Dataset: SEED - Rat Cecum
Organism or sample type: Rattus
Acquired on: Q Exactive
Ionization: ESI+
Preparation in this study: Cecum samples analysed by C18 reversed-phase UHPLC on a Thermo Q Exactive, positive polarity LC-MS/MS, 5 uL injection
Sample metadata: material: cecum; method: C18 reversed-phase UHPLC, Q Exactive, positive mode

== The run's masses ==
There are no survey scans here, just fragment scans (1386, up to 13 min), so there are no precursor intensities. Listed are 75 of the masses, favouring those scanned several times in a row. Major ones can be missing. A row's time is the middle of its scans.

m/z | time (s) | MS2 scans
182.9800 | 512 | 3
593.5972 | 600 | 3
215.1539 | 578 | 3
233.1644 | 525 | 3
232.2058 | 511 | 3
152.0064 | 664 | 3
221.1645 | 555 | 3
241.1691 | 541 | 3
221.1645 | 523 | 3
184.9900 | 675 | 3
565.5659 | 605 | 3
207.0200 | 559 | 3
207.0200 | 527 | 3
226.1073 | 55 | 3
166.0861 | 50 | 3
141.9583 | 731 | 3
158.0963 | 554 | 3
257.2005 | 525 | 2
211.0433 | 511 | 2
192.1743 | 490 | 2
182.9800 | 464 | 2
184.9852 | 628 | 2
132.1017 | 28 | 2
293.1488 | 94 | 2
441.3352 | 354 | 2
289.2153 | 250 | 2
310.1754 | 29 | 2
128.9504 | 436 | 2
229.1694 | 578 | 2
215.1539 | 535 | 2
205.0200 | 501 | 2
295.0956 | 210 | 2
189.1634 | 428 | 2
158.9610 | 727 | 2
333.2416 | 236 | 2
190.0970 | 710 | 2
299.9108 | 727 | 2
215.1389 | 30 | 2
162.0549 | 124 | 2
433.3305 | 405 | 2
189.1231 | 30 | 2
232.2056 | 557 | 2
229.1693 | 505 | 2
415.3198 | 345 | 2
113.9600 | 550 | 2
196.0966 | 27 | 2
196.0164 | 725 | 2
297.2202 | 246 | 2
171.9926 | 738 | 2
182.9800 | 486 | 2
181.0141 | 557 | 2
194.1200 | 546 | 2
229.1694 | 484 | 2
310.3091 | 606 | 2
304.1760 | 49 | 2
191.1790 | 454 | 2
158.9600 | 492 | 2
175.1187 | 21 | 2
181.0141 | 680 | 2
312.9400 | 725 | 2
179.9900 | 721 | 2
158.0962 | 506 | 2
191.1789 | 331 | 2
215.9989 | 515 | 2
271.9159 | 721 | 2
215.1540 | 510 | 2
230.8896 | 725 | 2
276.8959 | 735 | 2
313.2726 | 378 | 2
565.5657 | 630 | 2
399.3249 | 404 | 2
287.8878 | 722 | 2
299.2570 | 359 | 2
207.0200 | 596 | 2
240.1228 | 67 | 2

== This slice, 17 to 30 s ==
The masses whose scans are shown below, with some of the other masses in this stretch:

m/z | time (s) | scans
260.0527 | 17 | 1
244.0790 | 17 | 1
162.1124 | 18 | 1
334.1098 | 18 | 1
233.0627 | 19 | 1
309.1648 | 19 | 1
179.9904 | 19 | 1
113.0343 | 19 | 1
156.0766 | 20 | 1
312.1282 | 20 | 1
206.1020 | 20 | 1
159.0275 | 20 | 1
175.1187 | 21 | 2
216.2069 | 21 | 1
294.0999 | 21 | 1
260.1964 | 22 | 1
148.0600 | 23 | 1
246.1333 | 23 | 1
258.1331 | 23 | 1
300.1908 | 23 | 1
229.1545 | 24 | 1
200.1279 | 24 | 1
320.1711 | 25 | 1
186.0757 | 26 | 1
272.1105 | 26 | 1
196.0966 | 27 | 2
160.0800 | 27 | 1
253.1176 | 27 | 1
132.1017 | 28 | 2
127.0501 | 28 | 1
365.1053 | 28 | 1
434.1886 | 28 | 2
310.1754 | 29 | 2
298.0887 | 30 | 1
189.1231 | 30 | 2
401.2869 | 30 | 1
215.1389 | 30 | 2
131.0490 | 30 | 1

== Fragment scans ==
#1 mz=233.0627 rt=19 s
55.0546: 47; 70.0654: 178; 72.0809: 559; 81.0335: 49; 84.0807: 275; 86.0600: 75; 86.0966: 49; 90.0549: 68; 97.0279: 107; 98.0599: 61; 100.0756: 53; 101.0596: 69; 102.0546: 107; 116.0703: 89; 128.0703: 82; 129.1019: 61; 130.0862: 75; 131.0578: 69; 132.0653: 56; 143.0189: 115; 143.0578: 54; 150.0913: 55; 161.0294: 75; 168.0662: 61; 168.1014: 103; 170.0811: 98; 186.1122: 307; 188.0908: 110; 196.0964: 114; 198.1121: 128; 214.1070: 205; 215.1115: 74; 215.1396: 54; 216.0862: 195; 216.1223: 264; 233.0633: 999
Fragments with one fitting formula: 128.0703 C6H10NO2+, 102.0546 C4H8NO2+, 101.0596 C5H9O2+, 98.0599 C5H8NO+, 90.0549 C3H8NO2+, 86.0600 C4H8NO+, 81.0335 C5H5O+, 55.0546 C4H7+.

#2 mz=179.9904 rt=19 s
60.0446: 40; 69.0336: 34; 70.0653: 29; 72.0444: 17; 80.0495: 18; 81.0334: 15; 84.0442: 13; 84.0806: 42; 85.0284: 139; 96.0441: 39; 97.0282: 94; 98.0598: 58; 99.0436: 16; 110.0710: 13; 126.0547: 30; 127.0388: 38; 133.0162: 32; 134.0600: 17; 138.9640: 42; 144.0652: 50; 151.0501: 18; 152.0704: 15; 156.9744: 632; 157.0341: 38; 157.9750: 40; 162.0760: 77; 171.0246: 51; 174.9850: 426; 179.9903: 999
Likely inorganic or metal-containing ion. This scan alone may not settle the call.

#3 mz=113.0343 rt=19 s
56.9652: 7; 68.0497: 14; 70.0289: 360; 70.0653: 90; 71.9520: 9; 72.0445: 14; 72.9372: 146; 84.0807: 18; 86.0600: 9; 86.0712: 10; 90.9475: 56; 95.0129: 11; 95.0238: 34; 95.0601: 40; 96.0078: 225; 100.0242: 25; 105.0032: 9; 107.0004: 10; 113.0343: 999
[M+H]+ of C4H4N2O2, probably Uracil, O=c1cc[nH]c(=O)[nH]1.
Structure candidates for C4H4N2O2 [M+H]+, most likely first: 79% Uracil, O=c1cc[nH]c(=O)[nH]1; 21% something else
Fragment ions: 113.0343 = precursor; 96.0078 = C4H2NO2+; 95.0238 = C4H3N2O+; 70.0289 = C3H4NO+

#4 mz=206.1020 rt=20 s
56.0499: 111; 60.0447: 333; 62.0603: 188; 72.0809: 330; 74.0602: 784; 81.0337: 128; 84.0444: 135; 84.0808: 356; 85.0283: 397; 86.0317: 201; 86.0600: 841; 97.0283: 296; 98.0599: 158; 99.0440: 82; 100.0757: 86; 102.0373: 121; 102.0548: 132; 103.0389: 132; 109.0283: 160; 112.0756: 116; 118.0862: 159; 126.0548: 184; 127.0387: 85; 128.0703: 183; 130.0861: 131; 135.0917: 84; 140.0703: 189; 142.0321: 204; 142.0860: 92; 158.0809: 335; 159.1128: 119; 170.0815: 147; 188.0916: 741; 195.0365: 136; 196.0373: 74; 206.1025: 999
The ion is C8H16NO5+.
Fragment ions: 206.1025 = precursor; 188.0916 = C8H14NO4+; 170.0815 = C8H12NO3+; 158.0809 = C7H12NO3+; 142.0860 = C7H12NO2+; 140.0703 = C7H10NO2+; 130.0861 = C6H12NO2+; 128.0703 = C6H10NO2+; 127.0387 = C6H7O3+; 126.0548 = C6H8NO2+; 118.0862 = C5H12NO2+; 112.0756 = C6H10NO+; 109.0283 = C6H5O2+; 103.0389 = C4H7O3+; 102.0548 = C4H8NO2+; 100.0757 = C5H10NO+; 99.0440 = C5H7O2+; 98.0599 = C5H8NO+; 97.0283 = C5H5O2+; 86.0600 = C4H8NO+; 85.0283 = C4H5O2+; 84.0808 = C5H10N+; 84.0444 = C4H6NO+; 81.0337 = C5H5O+; 74.0602 = C3H8NO+; 72.0809 = C4H10N+; 62.0603 = C2H8NO+; 60.0447 = C2H6NO+; 56.0499 = C3H6N+

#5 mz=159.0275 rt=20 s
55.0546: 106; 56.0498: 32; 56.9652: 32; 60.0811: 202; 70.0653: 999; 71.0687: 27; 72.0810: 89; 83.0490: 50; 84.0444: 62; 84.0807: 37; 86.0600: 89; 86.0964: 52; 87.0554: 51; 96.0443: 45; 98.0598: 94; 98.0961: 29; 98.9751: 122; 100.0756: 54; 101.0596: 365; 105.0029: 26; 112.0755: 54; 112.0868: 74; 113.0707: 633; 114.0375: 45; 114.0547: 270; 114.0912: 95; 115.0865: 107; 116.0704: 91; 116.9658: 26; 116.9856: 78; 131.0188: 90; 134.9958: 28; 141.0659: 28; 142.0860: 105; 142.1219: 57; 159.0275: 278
Best ion formula, uncertain: C5H4N4NaO+. May be an in-source fragment. Some main peaks are unassigned, so the spectrum may be mixed.

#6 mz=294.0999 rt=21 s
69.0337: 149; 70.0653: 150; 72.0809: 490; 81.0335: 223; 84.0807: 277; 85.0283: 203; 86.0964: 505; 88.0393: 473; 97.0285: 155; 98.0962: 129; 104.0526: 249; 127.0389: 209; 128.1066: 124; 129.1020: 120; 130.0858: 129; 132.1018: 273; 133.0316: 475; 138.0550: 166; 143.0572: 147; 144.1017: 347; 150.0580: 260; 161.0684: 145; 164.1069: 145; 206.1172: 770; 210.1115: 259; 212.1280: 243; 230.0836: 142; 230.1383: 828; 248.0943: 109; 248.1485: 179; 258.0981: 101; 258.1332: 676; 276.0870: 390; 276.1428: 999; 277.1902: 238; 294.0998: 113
Precursor loses CH2O2 to 248.0943, CH2O2 + H2O to 230.0836. Fragments with one fitting formula: 164.1069 C10H14NO+, 144.1017 C7H14NO2+, 138.0550 C7H8NO2+, 132.1018 C6H14NO2+, 130.0858 C6H12NO2+, 129.1020 C6H13N2O+, 128.1066 C7H14NO+, 127.0389 C6H7O3+, 98.0962 C6H12N+, 97.0285 C5H5O2+, 88.0393 C3H6NO2+, 86.0964 C5H12N+, 85.0283 C4H5O2+, 84.0807 C5H10N+, 81.0335 C5H5O+, 72.0809 C4H10N+, 70.0653 C4H8N+, 69.0337 C4H5O+. Possible markers: 86.0964 (leucine or isoleucine immonium), 84.0807 (lysine or pipecolate immonium), 70.0653 (proline immonium).

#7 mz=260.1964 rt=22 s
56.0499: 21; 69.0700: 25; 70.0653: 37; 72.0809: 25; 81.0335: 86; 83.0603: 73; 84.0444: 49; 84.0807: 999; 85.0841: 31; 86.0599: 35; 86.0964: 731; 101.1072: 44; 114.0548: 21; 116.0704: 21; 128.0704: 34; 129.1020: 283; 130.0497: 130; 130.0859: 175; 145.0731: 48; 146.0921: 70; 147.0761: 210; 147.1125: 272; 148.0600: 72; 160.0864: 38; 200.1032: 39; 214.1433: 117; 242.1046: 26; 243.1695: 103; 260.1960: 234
Likely formula C12H25N3O3 ([M+H]+, ion C12H26N3O3+). Likely class: Carboxylic acids and derivatives.
Structure candidates for C12H25N3O3 [M+H]+, most likely first: 20% isoleucyl-lysine, CCC(C)C(N)C(=O)NC(CCCCN)C(=O)O; 12% leucyllysine, CC(C)CC(N)C(=O)NC(CCCCN)C(=O)O; 68% something else
Fragment ions: 260.1960 = precursor; 243.1695 = C12H23N2O3+; 214.1433 = C11H20NO3+; 147.1125 = C6H15N2O2+; 147.0761 = C5H11N2O3+; 146.0921 = C5H12N3O2+; 130.0859 = C6H12NO2+; 130.0497 = C5H8NO3+; 129.1020 = C6H13N2O+; 101.1072 = C5H13N2+; 86.0964 = C5H12N+; 84.0807 = C5H10N+; 84.0444 = C4H6NO+; 83.0603 = C4H7N2+; 81.0335 = C5H5O+

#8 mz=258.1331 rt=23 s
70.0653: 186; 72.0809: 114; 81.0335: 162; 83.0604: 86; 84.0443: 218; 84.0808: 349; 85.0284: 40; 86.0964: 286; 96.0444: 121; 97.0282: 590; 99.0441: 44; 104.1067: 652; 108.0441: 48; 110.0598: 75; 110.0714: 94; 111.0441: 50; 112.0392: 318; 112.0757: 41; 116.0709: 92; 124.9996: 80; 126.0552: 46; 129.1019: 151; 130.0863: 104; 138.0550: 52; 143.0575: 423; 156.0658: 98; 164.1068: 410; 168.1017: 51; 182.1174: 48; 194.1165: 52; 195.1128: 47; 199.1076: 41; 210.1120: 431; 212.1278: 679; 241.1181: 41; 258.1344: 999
The ion is C12H20NO5+. Likely class: Carboxylic acids and derivatives.
Fragment ions: 258.1344 = precursor; 212.1278 = C11H18NO3+; 210.1120 = C11H16NO3+; 194.1165 = C11H16NO2+; 182.1174 = C10H16NO2+; 168.1017 = C9H14NO2+; 164.1068 = C10H14NO+; 156.0658 = C7H10NO3+; 138.0550 = C7H8NO2+; 130.0863 = C6H12NO2+; 126.0552 = C6H8NO2+; 116.0709 = C5H10NO2+; 112.0757 = C6H10NO+; 112.0392 = C5H6NO2+; 111.0441 = C6H7O2+; 110.0598 = C6H8NO+; 108.0441 = C6H6NO+; 104.1067 = C5H14NO+; 99.0441 = C5H7O2+; 97.0282 = C5H5O2+; 96.0444 = C5H6NO+; 86.0964 = C5H12N+; 85.0284 = C4H5O2+; 84.0808 = C5H10N+; 84.0443 = C4H6NO+; 81.0335 = C5H5O+; 72.0809 = C4H10N+; 70.0653 = C4H8N+

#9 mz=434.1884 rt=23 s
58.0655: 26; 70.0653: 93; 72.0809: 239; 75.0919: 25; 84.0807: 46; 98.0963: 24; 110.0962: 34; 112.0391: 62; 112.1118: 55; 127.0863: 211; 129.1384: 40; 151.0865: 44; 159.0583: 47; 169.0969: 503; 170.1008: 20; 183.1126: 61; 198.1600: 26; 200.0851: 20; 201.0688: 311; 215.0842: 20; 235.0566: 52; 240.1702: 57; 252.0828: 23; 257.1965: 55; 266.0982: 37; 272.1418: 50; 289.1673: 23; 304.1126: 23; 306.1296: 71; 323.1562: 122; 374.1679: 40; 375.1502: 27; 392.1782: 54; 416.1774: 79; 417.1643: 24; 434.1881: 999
Likely formula C17H31N5O4S2 ([M+H]+, ion C17H32N5O4S2+). Likely class: Carboxylic acids and derivatives.
Fragment ions: 434.1881 = precursor; 416.1774 = C17H30N5O3S2+; 392.1782 = C15H30N5O3S2+; 375.1502 = C15H27N4O3S2+; 374.1679 = C15H28N5O2S2+; 323.1562 = C12H27N4O2S2+; 306.1296 = C12H24N3O2S2+; 272.1418 = C12H22N3O2S+; 266.0982 = C9H20N3O2S2+; 257.1965 = C12H25N4O2+; 240.1702 = C12H22N3O2+; 200.0851 = C8H14N3OS+; 198.1600 = C10H20N3O+; 183.1126 = C9H15N2O2+; 169.0969 = C8H13N2O2+; 159.0583 = C6H11N2OS+; 151.0865 = C8H11N2O+; 129.1384 = C7H17N2+; 127.0863 = C6H11N2O+; 112.1118 = C7H14N+; 112.0391 = C5H6NO2+; 110.0962 = C7H12N+; 98.0963 = C6H12N+; 84.0807 = C5H10N+; 75.0919 = C3H11N2+; 72.0809 = C4H10N+; 70.0653 = C4H8N+; 58.0655 = C3H8N+

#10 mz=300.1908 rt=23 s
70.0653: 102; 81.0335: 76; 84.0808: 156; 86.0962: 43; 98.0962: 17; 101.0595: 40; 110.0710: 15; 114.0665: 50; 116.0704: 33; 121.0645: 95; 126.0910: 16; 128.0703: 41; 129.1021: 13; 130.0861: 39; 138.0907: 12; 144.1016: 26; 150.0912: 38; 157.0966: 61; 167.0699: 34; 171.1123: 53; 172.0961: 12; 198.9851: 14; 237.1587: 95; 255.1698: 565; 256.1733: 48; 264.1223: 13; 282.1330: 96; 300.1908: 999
Best ion formula, uncertain: C14H26N3O4+. Another ion of the same compound would help confirm this.
Fragment ions: 300.1908 = precursor; 255.1698 = C13H23N2O3+; 237.1587 = C13H21N2O2+; 171.1123 = C8H15N2O2+; 167.0699 = C9H11O3+; 157.0966 = C7H13N2O2+; 150.0912 = C9H12NO+; 144.1016 = C7H14NO2+; 130.0861 = C6H12NO2+; 128.0703 = C6H10NO2+; 121.0645 = C8H9O+; 116.0704 = C5H10NO2+; 114.0665 = C4H8N3O+; 101.0595 = C5H9O2+; 86.0962 = C5H12N+; 84.0808 = C5H10N+; 81.0335 = C5H5O+; 70.0653 = C4H8N+

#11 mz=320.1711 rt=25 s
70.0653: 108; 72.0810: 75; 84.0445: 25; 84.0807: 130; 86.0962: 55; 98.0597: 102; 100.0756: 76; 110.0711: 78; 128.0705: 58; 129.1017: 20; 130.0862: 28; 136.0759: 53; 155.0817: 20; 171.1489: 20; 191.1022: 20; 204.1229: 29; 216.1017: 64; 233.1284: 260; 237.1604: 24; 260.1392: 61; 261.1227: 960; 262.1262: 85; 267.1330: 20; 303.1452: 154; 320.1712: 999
[M+H]+ of C15H21N5O3; a weak lead is N=C(N)NCCCC1NC(=O)C(Cc2ccc(O)cc2)NC1=O or something close to it.
Fragment ions: 320.1712 = precursor; 303.1452 = C15H19N4O3+; 261.1227 = C14H17N2O3+; 260.1392 = C14H18N3O2+; 233.1284 = C13H17N2O2+; 216.1017 = C13H14NO2+; 136.0759 = C8H10NO+; 128.0705 = C6H10NO2+; 110.0711 = C5H8N3+; 100.0756 = C5H10NO+; 98.0597 = C5H8NO+; 86.0962 = C5H12N+; 84.0807 = C5H10N+; 72.0810 = C4H10N+; 70.0653 = C4H8N+

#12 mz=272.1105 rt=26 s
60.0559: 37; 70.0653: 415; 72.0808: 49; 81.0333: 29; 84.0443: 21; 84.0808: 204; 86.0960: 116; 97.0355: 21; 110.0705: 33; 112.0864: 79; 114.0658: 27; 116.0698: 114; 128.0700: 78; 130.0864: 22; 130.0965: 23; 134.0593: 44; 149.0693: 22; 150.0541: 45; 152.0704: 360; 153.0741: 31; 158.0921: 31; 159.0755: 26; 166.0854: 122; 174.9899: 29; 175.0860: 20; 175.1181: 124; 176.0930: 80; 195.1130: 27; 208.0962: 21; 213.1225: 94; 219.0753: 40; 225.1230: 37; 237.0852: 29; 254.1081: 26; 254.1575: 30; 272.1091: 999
Best ion formula, uncertain: C10H19NNaO6+. Another ion of the same compound would help confirm this.
Fragment ions: 272.1091 = precursor; 166.0854 = C9H12NO2+; 152.0704 = C8H10NO2+; 150.0541 = C8H8NO2+; 134.0593 = C8H8NO+; 130.0864 = C6H12NO2+; 128.0700 = C6H10NO2+; 116.0698 = C5H10NO2+; 86.0960 = C5H12N+; 84.0808 = C5H10N+; 84.0443 = C4H6NO+; 81.0333 = C5H5O+; 72.0808 = C4H10N+; 70.0653 = C4H8N+

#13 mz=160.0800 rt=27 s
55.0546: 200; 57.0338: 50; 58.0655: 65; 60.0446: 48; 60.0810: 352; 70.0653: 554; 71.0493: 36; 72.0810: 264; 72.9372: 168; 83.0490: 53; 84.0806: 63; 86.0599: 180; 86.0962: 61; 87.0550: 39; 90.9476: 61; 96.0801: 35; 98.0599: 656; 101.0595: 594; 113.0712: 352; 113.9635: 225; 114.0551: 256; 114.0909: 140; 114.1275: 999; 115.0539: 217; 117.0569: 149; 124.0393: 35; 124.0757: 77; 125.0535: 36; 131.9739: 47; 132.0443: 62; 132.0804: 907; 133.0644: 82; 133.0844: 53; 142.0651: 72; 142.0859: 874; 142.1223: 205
Fragments with one fitting formula: 114.0909 C6H12NO+, 98.0599 C5H8NO+, 86.0962 C5H12N+, 86.0599 C4H8NO+, 84.0806 C5H10N+, 83.0490 C5H7O+, 72.0810 C4H10N+, 70.0653 C4H8N+, 60.0810 C3H10N+, 58.0655 C3H8N+, 55.0546 C4H7+. Possible markers: 70.0653 (proline immonium).

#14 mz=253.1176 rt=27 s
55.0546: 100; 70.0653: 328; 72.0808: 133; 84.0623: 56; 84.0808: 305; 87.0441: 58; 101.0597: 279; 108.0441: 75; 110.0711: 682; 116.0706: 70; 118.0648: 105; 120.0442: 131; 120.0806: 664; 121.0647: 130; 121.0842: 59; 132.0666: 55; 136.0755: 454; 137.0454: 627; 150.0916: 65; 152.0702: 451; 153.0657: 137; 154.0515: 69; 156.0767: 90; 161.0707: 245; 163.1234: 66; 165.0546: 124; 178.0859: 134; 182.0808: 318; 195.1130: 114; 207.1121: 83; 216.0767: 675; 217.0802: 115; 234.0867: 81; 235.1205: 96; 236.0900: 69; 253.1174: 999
Best ion formula, uncertain: C12H17N2O4+.
Structure candidates for C12H16N2O4 [M+H]+, most likely first: 20% CC(N)C(=O)NC(Cc1ccc(O)cc1)C(=O)O; 4% H-Beta-Ala-Tyr-OH, NCCC(=O)NC(Cc1ccc(O)cc1)C(=O)O; 76% something else
Fragment ions: 253.1174 = precursor; 207.1121 = C11H15N2O2+; 195.1130 = C10H15N2O2+; 182.0808 = C9H12NO3+; 178.0859 = C10H12NO2+; 165.0546 = C9H9O3+; 163.1234 = C10H15N2+; 161.0707 = C9H9N2O+; 154.0515 = C10H6N2+•; 153.0657 = C7H9N2O2+; 152.0702 = C8H10NO2+; 150.0916 = C9H12NO+; 136.0755 = C8H10NO+; 121.0647 = C8H9O+; 120.0806 = C8H10N+; 120.0442 = C7H6NO+; 118.0648 = C8H8N+; 116.0706 = C5H10NO2+; 108.0441 = C6H6NO+; 101.0597 = C5H9O2+; 87.0441 = C4H7O2+; 84.0808 = C5H10N+; 72.0808 = C4H10N+; 70.0653 = C4H8N+; 55.0546 = C4H7+

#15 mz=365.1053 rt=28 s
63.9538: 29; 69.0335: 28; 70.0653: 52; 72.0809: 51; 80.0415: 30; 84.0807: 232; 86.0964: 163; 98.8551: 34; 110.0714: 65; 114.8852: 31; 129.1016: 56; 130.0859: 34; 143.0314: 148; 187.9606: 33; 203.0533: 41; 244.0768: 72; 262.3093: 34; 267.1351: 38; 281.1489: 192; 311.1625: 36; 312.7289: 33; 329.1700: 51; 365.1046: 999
Precursor loses C6H10O5 to 203.0533. Fragments with one fitting formula: 130.0859 C6H12NO2+, 86.0964 C5H12N+, 84.0807 C5H10N+, 72.0809 C4H10N+, 70.0653 C4H8N+, 69.0335 C4H5O+. Possible markers: 86.0964 (leucine or isoleucine immonium), 84.0807 (lysine or pipecolate immonium), 70.0653 (proline immonium).

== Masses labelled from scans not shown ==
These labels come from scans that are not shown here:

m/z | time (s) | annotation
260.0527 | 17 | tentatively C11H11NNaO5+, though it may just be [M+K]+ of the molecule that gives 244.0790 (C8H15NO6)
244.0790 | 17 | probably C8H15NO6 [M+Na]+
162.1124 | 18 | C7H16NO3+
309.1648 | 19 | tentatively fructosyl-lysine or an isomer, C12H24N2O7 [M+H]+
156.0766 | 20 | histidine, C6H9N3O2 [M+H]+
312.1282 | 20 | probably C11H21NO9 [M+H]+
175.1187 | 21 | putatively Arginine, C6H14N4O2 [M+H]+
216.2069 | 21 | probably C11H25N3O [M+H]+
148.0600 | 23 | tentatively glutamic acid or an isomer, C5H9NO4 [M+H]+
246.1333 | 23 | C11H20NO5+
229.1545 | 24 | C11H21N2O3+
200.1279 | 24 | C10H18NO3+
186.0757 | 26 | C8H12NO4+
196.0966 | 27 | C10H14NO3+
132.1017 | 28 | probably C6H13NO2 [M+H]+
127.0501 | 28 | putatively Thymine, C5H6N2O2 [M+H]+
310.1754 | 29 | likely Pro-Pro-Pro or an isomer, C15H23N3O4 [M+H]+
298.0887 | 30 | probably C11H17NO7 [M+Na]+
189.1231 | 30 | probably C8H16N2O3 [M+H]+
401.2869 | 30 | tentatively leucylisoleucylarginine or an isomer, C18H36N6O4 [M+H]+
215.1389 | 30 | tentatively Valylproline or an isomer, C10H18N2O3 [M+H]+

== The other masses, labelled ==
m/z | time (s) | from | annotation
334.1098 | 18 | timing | probably [M+Na]+ of the molecule that gives 312.1282 (C11H21NO9)
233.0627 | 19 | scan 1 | unknown
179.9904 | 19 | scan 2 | probably an inorganic or metal-containing ion
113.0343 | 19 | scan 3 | likely Uracil, C4H4N2O2 [M+H]+
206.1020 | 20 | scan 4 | C8H16NO5+
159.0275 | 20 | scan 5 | tentatively C5H4N4NaO+ (the spectrum may be mixed)
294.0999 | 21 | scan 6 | unknown
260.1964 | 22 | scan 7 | probably C12H25N3O3 [M+H]+
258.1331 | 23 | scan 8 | C12H20NO5+
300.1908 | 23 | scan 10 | tentatively C14H26N3O4+
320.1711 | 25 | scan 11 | tentatively N=C(N)NCCCC1NC(=O)C(Cc2ccc(O)cc2)NC1=O or an isomer, C15H21N5O3 [M+H]+
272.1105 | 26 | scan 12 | tentatively C10H19NNaO6+
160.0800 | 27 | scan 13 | unknown
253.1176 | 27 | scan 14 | tentatively C12H17N2O4+
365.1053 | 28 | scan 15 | unknown
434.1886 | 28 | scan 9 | probably C17H31N5O4S2 [M+H]+
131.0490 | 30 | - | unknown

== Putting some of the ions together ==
- At 20 s, 2 masses probably come from one molecule, C11H21NO9: 312.1282 [M+H]+ and 334.1098 [M+Na]+.